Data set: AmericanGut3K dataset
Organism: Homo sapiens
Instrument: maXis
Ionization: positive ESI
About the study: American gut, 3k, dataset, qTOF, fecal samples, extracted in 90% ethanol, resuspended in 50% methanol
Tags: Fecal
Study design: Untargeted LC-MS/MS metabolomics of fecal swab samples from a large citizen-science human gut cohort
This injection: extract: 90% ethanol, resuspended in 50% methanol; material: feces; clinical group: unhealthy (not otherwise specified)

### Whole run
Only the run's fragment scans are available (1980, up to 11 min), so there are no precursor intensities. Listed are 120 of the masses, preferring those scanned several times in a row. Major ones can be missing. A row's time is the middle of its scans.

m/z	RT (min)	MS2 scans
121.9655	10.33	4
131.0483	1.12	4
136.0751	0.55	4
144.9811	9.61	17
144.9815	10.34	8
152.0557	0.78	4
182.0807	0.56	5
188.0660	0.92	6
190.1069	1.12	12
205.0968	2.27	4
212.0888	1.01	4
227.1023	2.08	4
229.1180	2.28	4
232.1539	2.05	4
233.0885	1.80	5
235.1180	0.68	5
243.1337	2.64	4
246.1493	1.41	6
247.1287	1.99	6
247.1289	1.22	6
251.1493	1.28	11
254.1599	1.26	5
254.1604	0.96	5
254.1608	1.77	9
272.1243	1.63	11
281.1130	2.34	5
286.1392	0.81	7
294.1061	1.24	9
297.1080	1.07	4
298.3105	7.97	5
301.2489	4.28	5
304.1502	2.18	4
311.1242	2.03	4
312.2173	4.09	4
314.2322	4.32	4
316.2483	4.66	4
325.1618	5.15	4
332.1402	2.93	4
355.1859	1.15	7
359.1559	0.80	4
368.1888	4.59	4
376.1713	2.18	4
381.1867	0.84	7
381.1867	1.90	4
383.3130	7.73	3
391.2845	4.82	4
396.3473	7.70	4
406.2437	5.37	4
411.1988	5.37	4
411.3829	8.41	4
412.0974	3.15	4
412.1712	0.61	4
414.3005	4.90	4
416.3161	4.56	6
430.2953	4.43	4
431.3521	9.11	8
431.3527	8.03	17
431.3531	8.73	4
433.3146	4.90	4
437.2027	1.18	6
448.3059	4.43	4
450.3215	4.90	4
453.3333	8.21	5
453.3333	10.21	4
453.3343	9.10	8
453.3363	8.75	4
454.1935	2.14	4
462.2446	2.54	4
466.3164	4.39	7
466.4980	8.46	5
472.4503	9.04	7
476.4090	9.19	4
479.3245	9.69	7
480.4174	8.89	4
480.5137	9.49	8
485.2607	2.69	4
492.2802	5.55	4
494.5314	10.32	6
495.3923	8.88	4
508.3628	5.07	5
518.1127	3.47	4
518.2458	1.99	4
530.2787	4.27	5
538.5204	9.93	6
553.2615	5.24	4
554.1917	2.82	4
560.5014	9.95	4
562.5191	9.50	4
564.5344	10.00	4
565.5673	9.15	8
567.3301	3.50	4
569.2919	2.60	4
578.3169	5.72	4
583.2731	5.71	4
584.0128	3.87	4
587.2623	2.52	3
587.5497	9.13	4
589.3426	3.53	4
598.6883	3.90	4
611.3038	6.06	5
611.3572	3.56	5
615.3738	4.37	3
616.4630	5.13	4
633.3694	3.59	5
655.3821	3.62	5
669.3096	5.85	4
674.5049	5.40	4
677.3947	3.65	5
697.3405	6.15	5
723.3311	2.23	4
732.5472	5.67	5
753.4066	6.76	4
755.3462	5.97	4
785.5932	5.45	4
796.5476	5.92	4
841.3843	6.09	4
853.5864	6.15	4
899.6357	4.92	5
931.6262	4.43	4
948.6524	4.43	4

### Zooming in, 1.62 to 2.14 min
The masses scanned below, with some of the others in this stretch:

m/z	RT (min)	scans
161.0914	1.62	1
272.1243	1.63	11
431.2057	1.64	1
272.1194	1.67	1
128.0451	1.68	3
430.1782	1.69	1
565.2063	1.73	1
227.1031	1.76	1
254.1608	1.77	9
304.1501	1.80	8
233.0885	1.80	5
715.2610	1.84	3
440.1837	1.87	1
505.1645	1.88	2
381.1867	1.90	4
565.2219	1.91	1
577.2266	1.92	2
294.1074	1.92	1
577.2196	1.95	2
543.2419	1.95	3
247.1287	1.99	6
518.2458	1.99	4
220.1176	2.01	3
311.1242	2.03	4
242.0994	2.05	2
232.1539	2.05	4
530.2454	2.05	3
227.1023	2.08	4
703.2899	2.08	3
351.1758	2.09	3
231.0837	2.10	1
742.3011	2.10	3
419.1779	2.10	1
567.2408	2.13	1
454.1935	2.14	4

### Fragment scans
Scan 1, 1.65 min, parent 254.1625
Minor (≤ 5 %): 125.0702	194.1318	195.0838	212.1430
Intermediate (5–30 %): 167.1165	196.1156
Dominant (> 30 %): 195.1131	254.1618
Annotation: C11H20N5O2+; most likely C11H19N5O2 as [M+H]+. No structure assigned. This scan alone may not settle the call. Estimated probability 0.74.
Peaks:
- 167.1165 C9H15N2O+ (C2H5N3O lost)
- 195.1131 C10H15N2O2+ (CH5N3 lost)
- 254.1618 C11H20N5O2+ (precursor)
Possible structures for C11H19N5O2 [M+H]+ (probability):
- Verpacamide A, NC(N)=NCCCC1NC(=O)C2CCCN2C1=O (0.47)
- something else (0.53)

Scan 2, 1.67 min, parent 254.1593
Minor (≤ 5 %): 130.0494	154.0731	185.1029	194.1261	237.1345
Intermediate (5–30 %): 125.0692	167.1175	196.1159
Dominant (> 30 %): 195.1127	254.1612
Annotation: [M+H]+ of C11H19N5O2; a weak lead is Verpacamide A, NC(N)=NCCCC1NC(=O)C2CCCN2C1=O or something close to it. Estimated probability 0.57. Class: Carboxylic acids and derivatives.
Peaks:
- 167.1175 C9H15N2O+ (C2H5N3O lost)
- 185.1029 C7H13N4O2+ (C4H7N lost)
- 195.1127 C10H15N2O2+ (CH5N3 lost)
- 237.1345 C11H17N4O2+ (NH3 lost)
- 254.1612 C11H20N5O2+ (precursor)

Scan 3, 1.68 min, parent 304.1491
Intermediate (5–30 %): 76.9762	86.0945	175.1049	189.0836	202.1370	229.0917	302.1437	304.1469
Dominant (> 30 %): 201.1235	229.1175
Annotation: Best ion formula, uncertain: C12H22N3O6+. Estimated probability 0.53.
Peaks:
- 201.1235 C9H17N2O3+
- 229.1175 C10H17N2O4+ (C2H5NO2 lost)
- 304.1469 C12H22N3O6+ (precursor)
Possible structures for C12H21N3O6 [M+H]+ (probability):
- gamma-Glu-Val-Gly, CC(C)C(NC(=O)CCC(N)C(=O)O)C(=O)NCC(=O)O (0.15)
- Asp-Ile-Gly, CCC(C)C(NC(=O)C(N)CC(=O)O)C(=O)NCC(=O)O (0.06)
- Asp-Leu-Gly, CC(C)CC(NC(=O)C(N)CC(=O)O)C(=O)NCC(=O)O (0.04)
- Glu-Val-Gly, CC(C)C(NC(=O)C(N)CCC(=O)O)C(=O)NCC(=O)O (0.03)
- something else (0.72)

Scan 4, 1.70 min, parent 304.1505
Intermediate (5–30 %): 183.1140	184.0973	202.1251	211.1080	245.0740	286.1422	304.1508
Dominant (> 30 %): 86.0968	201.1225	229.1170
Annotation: C12H22N3O6+; most likely C12H21N3O6 as [M+H]+. No structure assigned. Estimated probability 0.70.
Peaks:
- 86.0968 C5H12N+
- 201.1225 C9H17N2O3+
- 211.1080 C10H15N2O3+ (C2H7NO3 lost)
- 229.1170 C10H17N2O4+ (C2H5NO2 lost)
- 304.1508 C12H22N3O6+ (precursor)
Possible structures for C12H21N3O6 [M+H]+ (probability):
- Asp-Ile-Gly, CCC(C)C(NC(=O)C(N)CC(=O)O)C(=O)NCC(=O)O (0.07)
- Asp-Leu-Gly, CC(C)CC(NC(=O)C(N)CC(=O)O)C(=O)NCC(=O)O (0.05)
- something else (0.88)

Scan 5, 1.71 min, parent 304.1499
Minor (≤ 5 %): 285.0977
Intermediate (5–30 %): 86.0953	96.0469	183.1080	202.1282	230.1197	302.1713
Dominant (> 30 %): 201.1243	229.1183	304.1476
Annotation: C12H22N3O6+; most likely C12H21N3O6 as [M+H]+. No structure assigned.

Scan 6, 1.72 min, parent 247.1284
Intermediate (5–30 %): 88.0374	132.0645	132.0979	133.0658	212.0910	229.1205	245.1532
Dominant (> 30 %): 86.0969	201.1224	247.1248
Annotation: Precursor loses CH2O2 to 201.1224. Ranked ion formulas (unconfirmed): C10H19N2O5+ 0.90. The first would be C10H18N2O5 as [M+H]+. Under C10H19N2O5+: peaks explained: 212.0910 C10H14NO4+, 201.1224 C9H17N2O3+, 132.0645 C5H10NO3+, 86.0969 C5H12N+.

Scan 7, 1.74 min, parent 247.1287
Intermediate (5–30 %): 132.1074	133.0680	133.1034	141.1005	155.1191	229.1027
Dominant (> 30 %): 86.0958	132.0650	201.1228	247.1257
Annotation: Precursor loses CH2O2 to 201.1228. Ranked ion formulas (unconfirmed): C10H19N2O5+ 0.70. The first would be C10H18N2O5 as [M+H]+. Under C10H19N2O5+: assigned ions: 201.1228 C9H17N2O3+, 132.0650 C5H10NO3+, 86.0958 C5H12N+.

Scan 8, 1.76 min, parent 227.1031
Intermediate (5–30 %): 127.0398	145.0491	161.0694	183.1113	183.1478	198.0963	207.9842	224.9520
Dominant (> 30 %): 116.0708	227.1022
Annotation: C10H15N2O4+; most likely C10H14N2O4 as [M+H]+. No structure assigned. Estimated probability 0.79. Class: Carboxylic acids and derivatives. This scan alone may not settle the call.
Peaks:
- 116.0708 C5H10NO2+
- 145.0491 C6H9O4+ (C4H6N2 lost)
- 161.0694 C9H9N2O+
- 183.1113 C9H15N2O2+ (CO2 lost)
- 227.1022 C10H15N2O4+ (precursor)
Possible structures for C10H14N2O4 [M+H]+ (probability):
- PyroGlu-Pro, O=C1CCC(C(=O)N2CCCC2C(=O)O)N1 (0.43)
- CC1=NC(C(=O)N2CCCC2C(=O)O)CO1 (0.04)
- Cyclo(Pro-Glu), O=C(O)CCC1NC(=O)C2CCCN2C1=O (0.03)
- something else (0.50)

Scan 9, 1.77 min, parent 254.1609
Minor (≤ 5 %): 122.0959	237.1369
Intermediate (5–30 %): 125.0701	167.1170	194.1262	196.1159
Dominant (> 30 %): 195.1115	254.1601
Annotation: [M+H]+ of C11H19N5O2; a weak lead is Verpacamide A, NC(N)=NCCCC1NC(=O)C2CCCN2C1=O or something close to it. Estimated probability 0.62. Class: Carboxylic acids and derivatives. This scan alone may not settle the call.
Peaks:
- 125.0701 C6H9N2O+
- 167.1170 C9H15N2O+ (C2H5N3O lost)
- 195.1115 C10H15N2O2+ (CH5N3 lost)
- 254.1601 C11H20N5O2+ (precursor)

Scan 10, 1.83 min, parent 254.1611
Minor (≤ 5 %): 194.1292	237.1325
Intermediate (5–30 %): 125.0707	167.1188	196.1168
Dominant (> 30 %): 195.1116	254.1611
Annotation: [M+H]+ of C11H19N5O2; a weak lead is Verpacamide A, NC(N)=NCCCC1NC(=O)C2CCCN2C1=O or something close to it. Estimated probability 0.61. Class: Carboxylic acids and derivatives. This scan alone may not settle the call.
Peaks:
- 125.0707 C6H9N2O+
- 195.1116 C10H15N2O2+ (CH5N3 lost)
- 237.1325 C11H17N4O2+ (NH3 lost)
- 254.1611 C11H20N5O2+ (precursor)

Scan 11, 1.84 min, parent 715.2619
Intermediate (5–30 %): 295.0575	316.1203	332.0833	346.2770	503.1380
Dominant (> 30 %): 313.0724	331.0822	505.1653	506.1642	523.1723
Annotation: Best ion formula, uncertain: C31H42FN6NaO9P+.

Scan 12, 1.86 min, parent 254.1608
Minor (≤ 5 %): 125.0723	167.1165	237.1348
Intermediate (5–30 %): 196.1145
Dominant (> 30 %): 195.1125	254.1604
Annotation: [M+H]+ of C11H19N5O2; a weak lead is Verpacamide A, NC(N)=NCCCC1NC(=O)C2CCCN2C1=O or something close to it. Estimated probability 0.59. Class: Carboxylic acids and derivatives.
Peaks:
- 167.1165 C9H15N2O+ (C2H5N3O lost)
- 195.1125 C10H15N2O2+ (CH5N3 lost)
- 254.1604 C11H20N5O2+ (precursor)

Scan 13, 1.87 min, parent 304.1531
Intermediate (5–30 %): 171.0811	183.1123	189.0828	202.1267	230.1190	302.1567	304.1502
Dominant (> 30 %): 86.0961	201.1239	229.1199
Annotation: Precursor loses C2H5NO2 to 229.1199. Small ions: 86.0961 C5H12N+. Often a marker: 86.0961 (leucine or isoleucine immonium); isomers are possible.

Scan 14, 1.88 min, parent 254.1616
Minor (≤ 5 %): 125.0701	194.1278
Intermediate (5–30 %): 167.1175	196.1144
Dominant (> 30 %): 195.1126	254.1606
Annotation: [M+H]+ of C11H19N5O2; a weak lead is Verpacamide A, NC(N)=NCCCC1NC(=O)C2CCCN2C1=O or something close to it. Estimated probability 0.67. Class: Carboxylic acids and derivatives.
Peaks:
- 125.0701 C6H9N2O+
- 167.1175 C9H15N2O+ (C2H5N3O lost)
- 194.1278 C10H16N3O+ (CH4N2O lost)
- 195.1126 C10H15N2O2+ (CH5N3 lost)
- 254.1606 C11H20N5O2+ (precursor)

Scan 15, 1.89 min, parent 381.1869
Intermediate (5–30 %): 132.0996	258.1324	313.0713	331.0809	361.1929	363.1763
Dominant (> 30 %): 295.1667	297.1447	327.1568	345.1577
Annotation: Composition C15H29N2O9+; not identified further. This scan alone may not settle the call.

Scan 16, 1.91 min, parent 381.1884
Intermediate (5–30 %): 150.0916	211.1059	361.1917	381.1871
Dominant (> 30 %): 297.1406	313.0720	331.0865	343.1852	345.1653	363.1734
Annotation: Best ion formula, uncertain: C20H29O7+. This scan alone may not settle the call. Some main peaks are unassigned, so the spectrum may be mixed.

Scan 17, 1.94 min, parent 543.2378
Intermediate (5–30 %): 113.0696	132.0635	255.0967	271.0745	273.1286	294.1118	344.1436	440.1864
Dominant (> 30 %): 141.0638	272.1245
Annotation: The ion at 272.1245 would be the monomer if this is a proton-bound dimer. Small ions: 113.0696 C5H9N2O+.

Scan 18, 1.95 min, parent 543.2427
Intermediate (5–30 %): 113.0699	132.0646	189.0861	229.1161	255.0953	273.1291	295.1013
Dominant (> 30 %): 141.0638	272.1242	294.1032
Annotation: The ion at 272.1242 would be the monomer if this is a proton-bound dimer. Small ions: 132.0646 C5H10NO3+, 113.0699 C5H9N2O+.

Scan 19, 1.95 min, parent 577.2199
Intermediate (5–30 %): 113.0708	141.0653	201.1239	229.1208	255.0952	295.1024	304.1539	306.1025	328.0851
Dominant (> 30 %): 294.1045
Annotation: Small ions: 141.0653 C6H9N2O2+, 113.0708 C5H9N2O+.

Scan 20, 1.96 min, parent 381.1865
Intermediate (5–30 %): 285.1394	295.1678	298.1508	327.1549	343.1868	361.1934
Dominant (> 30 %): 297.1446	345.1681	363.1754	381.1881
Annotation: C15H29N2O9+; most likely C15H28N2O9 as [M+H]+. No structure assigned. Estimated probability 0.92. Class: Carboxylic acids and derivatives. This scan alone may not settle the call.
Peaks:
- 297.1446 C14H21N2O5+
- 327.1549 C15H23N2O6+ (3 H2O lost)
- 363.1754 C15H27N2O8+ (H2O lost)
- 381.1881 C15H29N2O9+ (precursor)

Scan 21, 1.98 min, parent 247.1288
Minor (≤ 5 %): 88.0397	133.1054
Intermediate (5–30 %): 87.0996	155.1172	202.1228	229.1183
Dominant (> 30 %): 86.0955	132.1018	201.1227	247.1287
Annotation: Composition C10H19N2O5+; not identified further. Estimated probability 1.00.
Peaks:
- 86.0955 C5H12N+
- 132.1018 C6H14NO2+
- 155.1172 C8H15N2O+ (C2H4O4 lost)
- 201.1227 C9H17N2O3+ (CH2O2 lost)
- 229.1183 C10H17N2O4+ (H2O lost)
- 247.1287 C10H19N2O5+ (precursor)

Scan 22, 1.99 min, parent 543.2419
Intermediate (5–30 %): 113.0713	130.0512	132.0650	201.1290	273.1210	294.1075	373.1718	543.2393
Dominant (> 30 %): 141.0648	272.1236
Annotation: The ion at 272.1236 would be the monomer if this is a proton-bound dimer. Small ions: 141.0648 C6H9N2O2+, 132.0650 C5H10NO3+, 113.0713 C5H9N2O+.

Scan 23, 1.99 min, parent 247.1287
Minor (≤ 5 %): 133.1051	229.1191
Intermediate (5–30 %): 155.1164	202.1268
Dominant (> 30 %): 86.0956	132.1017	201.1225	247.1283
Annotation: Composition C10H19N2O5+; not identified further. Estimated probability 1.00.
Peaks:
- 86.0956 C5H12N+
- 132.1017 C6H14NO2+
- 155.1164 C8H15N2O+ (C2H4O4 lost)
- 201.1225 C9H17N2O3+ (CH2O2 lost)
- 247.1283 C10H19N2O5+ (precursor)

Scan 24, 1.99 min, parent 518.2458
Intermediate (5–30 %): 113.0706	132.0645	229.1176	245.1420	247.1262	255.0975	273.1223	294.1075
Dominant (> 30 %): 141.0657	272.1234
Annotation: Small ions: 132.0645 C5H10NO3+, 113.0706 C5H9N2O+.

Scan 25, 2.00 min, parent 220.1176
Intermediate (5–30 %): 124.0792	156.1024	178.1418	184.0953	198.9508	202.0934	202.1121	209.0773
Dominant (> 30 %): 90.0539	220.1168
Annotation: Composition C9H18NO5+; not identified further. This scan alone may not settle the call.

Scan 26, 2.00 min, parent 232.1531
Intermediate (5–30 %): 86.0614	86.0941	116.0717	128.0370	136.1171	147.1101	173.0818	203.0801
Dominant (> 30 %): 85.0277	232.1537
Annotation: Best ion formula, uncertain: C11H22NO4+.

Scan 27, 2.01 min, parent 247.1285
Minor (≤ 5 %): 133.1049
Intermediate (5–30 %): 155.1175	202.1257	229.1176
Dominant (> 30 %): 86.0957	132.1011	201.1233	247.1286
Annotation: Composition C10H19N2O5+; not identified further. Estimated probability 1.00.
Peaks:
- 86.0957 C5H12N+
- 132.1011 C6H14NO2+
- 155.1175 C8H15N2O+ (C2H4O4 lost)
- 201.1233 C9H17N2O3+ (CH2O2 lost)
- 229.1176 C10H17N2O4+ (H2O lost)
- 247.1286 C10H19N2O5+ (precursor)

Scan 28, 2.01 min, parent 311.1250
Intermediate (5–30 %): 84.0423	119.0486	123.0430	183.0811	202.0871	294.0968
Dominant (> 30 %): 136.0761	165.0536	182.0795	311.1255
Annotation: Precursor loses NH3 to 294.0968.

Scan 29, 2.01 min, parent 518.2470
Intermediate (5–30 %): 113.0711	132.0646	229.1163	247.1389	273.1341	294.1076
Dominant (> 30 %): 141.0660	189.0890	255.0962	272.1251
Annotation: Small ions: 132.0646 C5H10NO3+, 113.0711 C5H9N2O+.

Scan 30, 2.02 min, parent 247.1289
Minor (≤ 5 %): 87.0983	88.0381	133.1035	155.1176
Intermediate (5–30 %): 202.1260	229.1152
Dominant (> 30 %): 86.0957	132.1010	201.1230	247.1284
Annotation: Composition C10H19N2O5+; not identified further. Estimated probability 1.00.
Peaks:
- 86.0957 C5H12N+
- 88.0381 C3H6NO2+
- 132.1010 C6H14NO2+
- 155.1176 C8H15N2O+ (C2H4O4 lost)
- 201.1230 C9H17N2O3+ (CH2O2 lost)
- 247.1284 C10H19N2O5+ (precursor)

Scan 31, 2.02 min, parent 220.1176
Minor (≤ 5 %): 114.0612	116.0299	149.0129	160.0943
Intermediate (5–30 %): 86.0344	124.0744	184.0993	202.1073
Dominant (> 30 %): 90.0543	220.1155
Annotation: [M+H]+ of C9H17NO5, probably pantothenic acid, CC(C)(CO)C(O)C(=O)NCCC(=O)O. Estimated probability 0.87. Class: Organooxygen compounds. This scan alone may not settle the call.
Peaks:
- 90.0543 C3H8NO2+
- 124.0744 C7H10NO+
- 202.1073 C9H16NO4+ (H2O lost)
- 220.1155 C9H18NO5+ (precursor)
Possible structures for C9H17NO5 [M+H]+ (probability):
- pantothenic acid, CC(C)(CO)C(O)C(=O)NCCC(=O)O (0.87)
- something else (0.13)

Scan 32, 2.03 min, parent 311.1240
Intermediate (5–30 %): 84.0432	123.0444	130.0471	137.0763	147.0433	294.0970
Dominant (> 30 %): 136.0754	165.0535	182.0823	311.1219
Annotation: Formula C14H18N2O6, ion [M+H]+. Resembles Glutamyltyrosine (C(O)(CCC(N)C(=O)O)=NC(Cc1ccc(O)cc1)C(=O)O) but not peak for peak; possibly an isomer. Class: Organic acids and derivatives / Carboxylic acids and derivatives.
Peaks:
- 84.0432 C4H6NO+
- 123.0444 C7H7O2+
- 136.0754 C8H10NO+
- 147.0433 C9H7O2+
- 165.0535 C9H9O3+
- 182.0823 C12H10N2+•
- 294.0970 C14H16NO6+ (NH3 lost)
- 311.1219 C14H19N2O6+ (precursor)

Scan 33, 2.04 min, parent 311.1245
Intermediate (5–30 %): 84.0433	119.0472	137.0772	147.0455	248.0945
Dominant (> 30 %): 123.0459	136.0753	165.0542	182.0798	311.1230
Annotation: [M+H]+ of C14H18N2O6: Glutamyltyrosine, NC(CCC(=O)NC(Cc1ccc(O)cc1)C(=O)O)C(=O)O, or an isomer much like it. Estimated probability 0.95. Class: Carboxylic acids and derivatives.
Peaks:
- 84.0433 C4H6NO+
- 136.0753 C8H10NO+
- 165.0542 C9H9O3+
- 182.0798 C9H12NO3+
- 311.1230 C14H19N2O6+ (precursor)
Possible structures for C14H18N2O6 [M+H]+ (probability):
- Glutamyltyrosine, NC(CCC(=O)NC(Cc1ccc(O)cc1)C(=O)O)C(=O)O (0.43)
- something else (0.57)

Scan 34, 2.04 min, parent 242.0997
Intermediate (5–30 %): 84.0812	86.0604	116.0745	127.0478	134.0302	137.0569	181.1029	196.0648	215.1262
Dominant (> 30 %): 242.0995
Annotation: Appears at about the same time as scan 31, and together they fit one molecule, C9H17NO5, as [M+H]+ there and [M+Na]+ here. So this ion is probably C9H17NNaO5+.

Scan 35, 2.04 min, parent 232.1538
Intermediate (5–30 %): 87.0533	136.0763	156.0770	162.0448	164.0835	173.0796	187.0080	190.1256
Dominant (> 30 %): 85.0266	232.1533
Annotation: Composition C11H22NO4+; not identified further.

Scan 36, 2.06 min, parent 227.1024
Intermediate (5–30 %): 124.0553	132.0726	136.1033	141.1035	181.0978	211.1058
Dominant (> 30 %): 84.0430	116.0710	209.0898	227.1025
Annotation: C10H15N2O4+; most likely C10H14N2O4 as [M+H]+. No structure assigned. Estimated probability 0.78. Class: Carboxylic acids and derivatives.
Peaks:
- 84.0430 C4H6NO+
- 116.0710 C5H10NO2+
- 209.0898 C10H13N2O3+ (H2O lost)
- 227.1025 C10H15N2O4+ (precursor)

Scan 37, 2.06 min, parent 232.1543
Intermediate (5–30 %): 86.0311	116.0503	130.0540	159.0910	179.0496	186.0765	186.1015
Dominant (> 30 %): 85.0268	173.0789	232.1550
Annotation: acylcarnitine; CAR 4:0; C11H21NO4; [M+H]+.
Peaks:
- 173.0789 C8H13O4+ (C3H9N lost)
- 232.1550 C11H22NO4+ (precursor)

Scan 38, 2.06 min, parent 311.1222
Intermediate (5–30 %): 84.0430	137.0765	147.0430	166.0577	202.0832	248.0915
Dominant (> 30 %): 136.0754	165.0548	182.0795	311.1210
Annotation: C14H18N2O6, [M+H]+: Glutamyltyrosine or an isomer (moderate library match). NC(CCC(O)=NC(Cc1ccc(O)cc1)C(=O)O)C(=O)O. Compound class: Organic acids and derivatives > Carboxylic acids and derivatives.
Peaks:
- 136.0754 C8H10NO+
- 147.0430 C9H7O2+
- 165.0548 C9H9O3+
- 182.0795 C9H12NO3+
- 248.0915 C13H14NO4+ (CH5NO2 lost)
- 311.1210 C14H19N2O6+ (precursor)

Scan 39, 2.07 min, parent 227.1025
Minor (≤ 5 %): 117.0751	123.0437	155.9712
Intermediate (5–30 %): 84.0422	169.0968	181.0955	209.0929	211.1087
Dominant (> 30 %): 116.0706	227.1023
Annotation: C10H15N2O4+; most likely C10H14N2O4 as [M+H]+. No structure assigned. Estimated probability 0.81. Class: Carboxylic acids and derivatives. This scan alone may not settle the call.
Peaks:
- 116.0706 C5H10NO2+
- 123.0437 C7H7O2+
- 169.0968 C8H13N2O2+ (C2H2O2 lost)
- 181.0955 C9H13N2O2+ (CH2O2 lost)
- 227.1023 C10H15N2O4+ (precursor)
Possible structures for C10H14N2O4 [M+H]+ (probability):
- PyroGlu-Pro, O=C1CCC(C(=O)N2CCCC2C(=O)O)N1 (0.17)
- something else (0.83)

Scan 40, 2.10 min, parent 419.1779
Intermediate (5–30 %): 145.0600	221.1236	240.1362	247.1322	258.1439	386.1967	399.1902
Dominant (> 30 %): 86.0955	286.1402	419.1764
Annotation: Small ions: 145.0600 C5H9N2O3+, 86.0955 C5H12N+. Often a marker: 86.0955 (leucine or isoleucine immonium); isomers are possible.

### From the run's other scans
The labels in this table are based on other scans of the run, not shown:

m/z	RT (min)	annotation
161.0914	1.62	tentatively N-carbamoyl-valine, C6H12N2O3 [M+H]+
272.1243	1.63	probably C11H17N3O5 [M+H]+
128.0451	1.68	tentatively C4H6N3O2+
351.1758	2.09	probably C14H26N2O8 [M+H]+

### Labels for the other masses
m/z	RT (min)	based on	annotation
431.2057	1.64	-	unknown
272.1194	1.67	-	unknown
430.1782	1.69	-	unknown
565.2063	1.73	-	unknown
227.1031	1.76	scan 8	probably C10H14N2O4 [M+H]+
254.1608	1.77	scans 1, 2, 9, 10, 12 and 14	tentatively Verpacamide A or an isomer, C11H19N5O2 [M+H]+
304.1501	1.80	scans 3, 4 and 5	probably C12H21N3O6 [M+H]+
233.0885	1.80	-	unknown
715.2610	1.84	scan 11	tentatively C31H42FN6NaO9P+
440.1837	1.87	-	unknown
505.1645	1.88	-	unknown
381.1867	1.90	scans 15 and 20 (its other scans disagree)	probably C15H28N2O9 [M+H]+
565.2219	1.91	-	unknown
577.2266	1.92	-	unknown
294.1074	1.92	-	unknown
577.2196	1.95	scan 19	unknown
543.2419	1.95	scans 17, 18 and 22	unknown
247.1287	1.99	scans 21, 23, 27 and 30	C10H19N2O5+
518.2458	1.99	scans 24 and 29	unknown
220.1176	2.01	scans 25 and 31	likely pantothenic acid, C9H17NO5 [M+H]+
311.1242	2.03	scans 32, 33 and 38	Glutamyltyrosine or an isomer, C14H18N2O6 [M+H]+
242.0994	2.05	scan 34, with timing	probably [M+Na]+ of the molecule that gives 220.1176 (likely pantothenic acid)
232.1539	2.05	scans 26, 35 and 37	CAR 4:0, C11H21NO4 [M+H]+
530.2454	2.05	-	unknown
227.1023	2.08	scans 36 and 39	probably C10H14N2O4 [M+H]+
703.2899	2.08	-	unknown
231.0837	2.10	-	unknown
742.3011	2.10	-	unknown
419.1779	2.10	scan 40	unknown
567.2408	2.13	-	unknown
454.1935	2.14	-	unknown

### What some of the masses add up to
- At 2.01 min, 2 masses probably come from one molecule, likely pantothenic acid (C9H17NO5): 220.1176 [M+H]+ and 242.0994 [M+Na]+.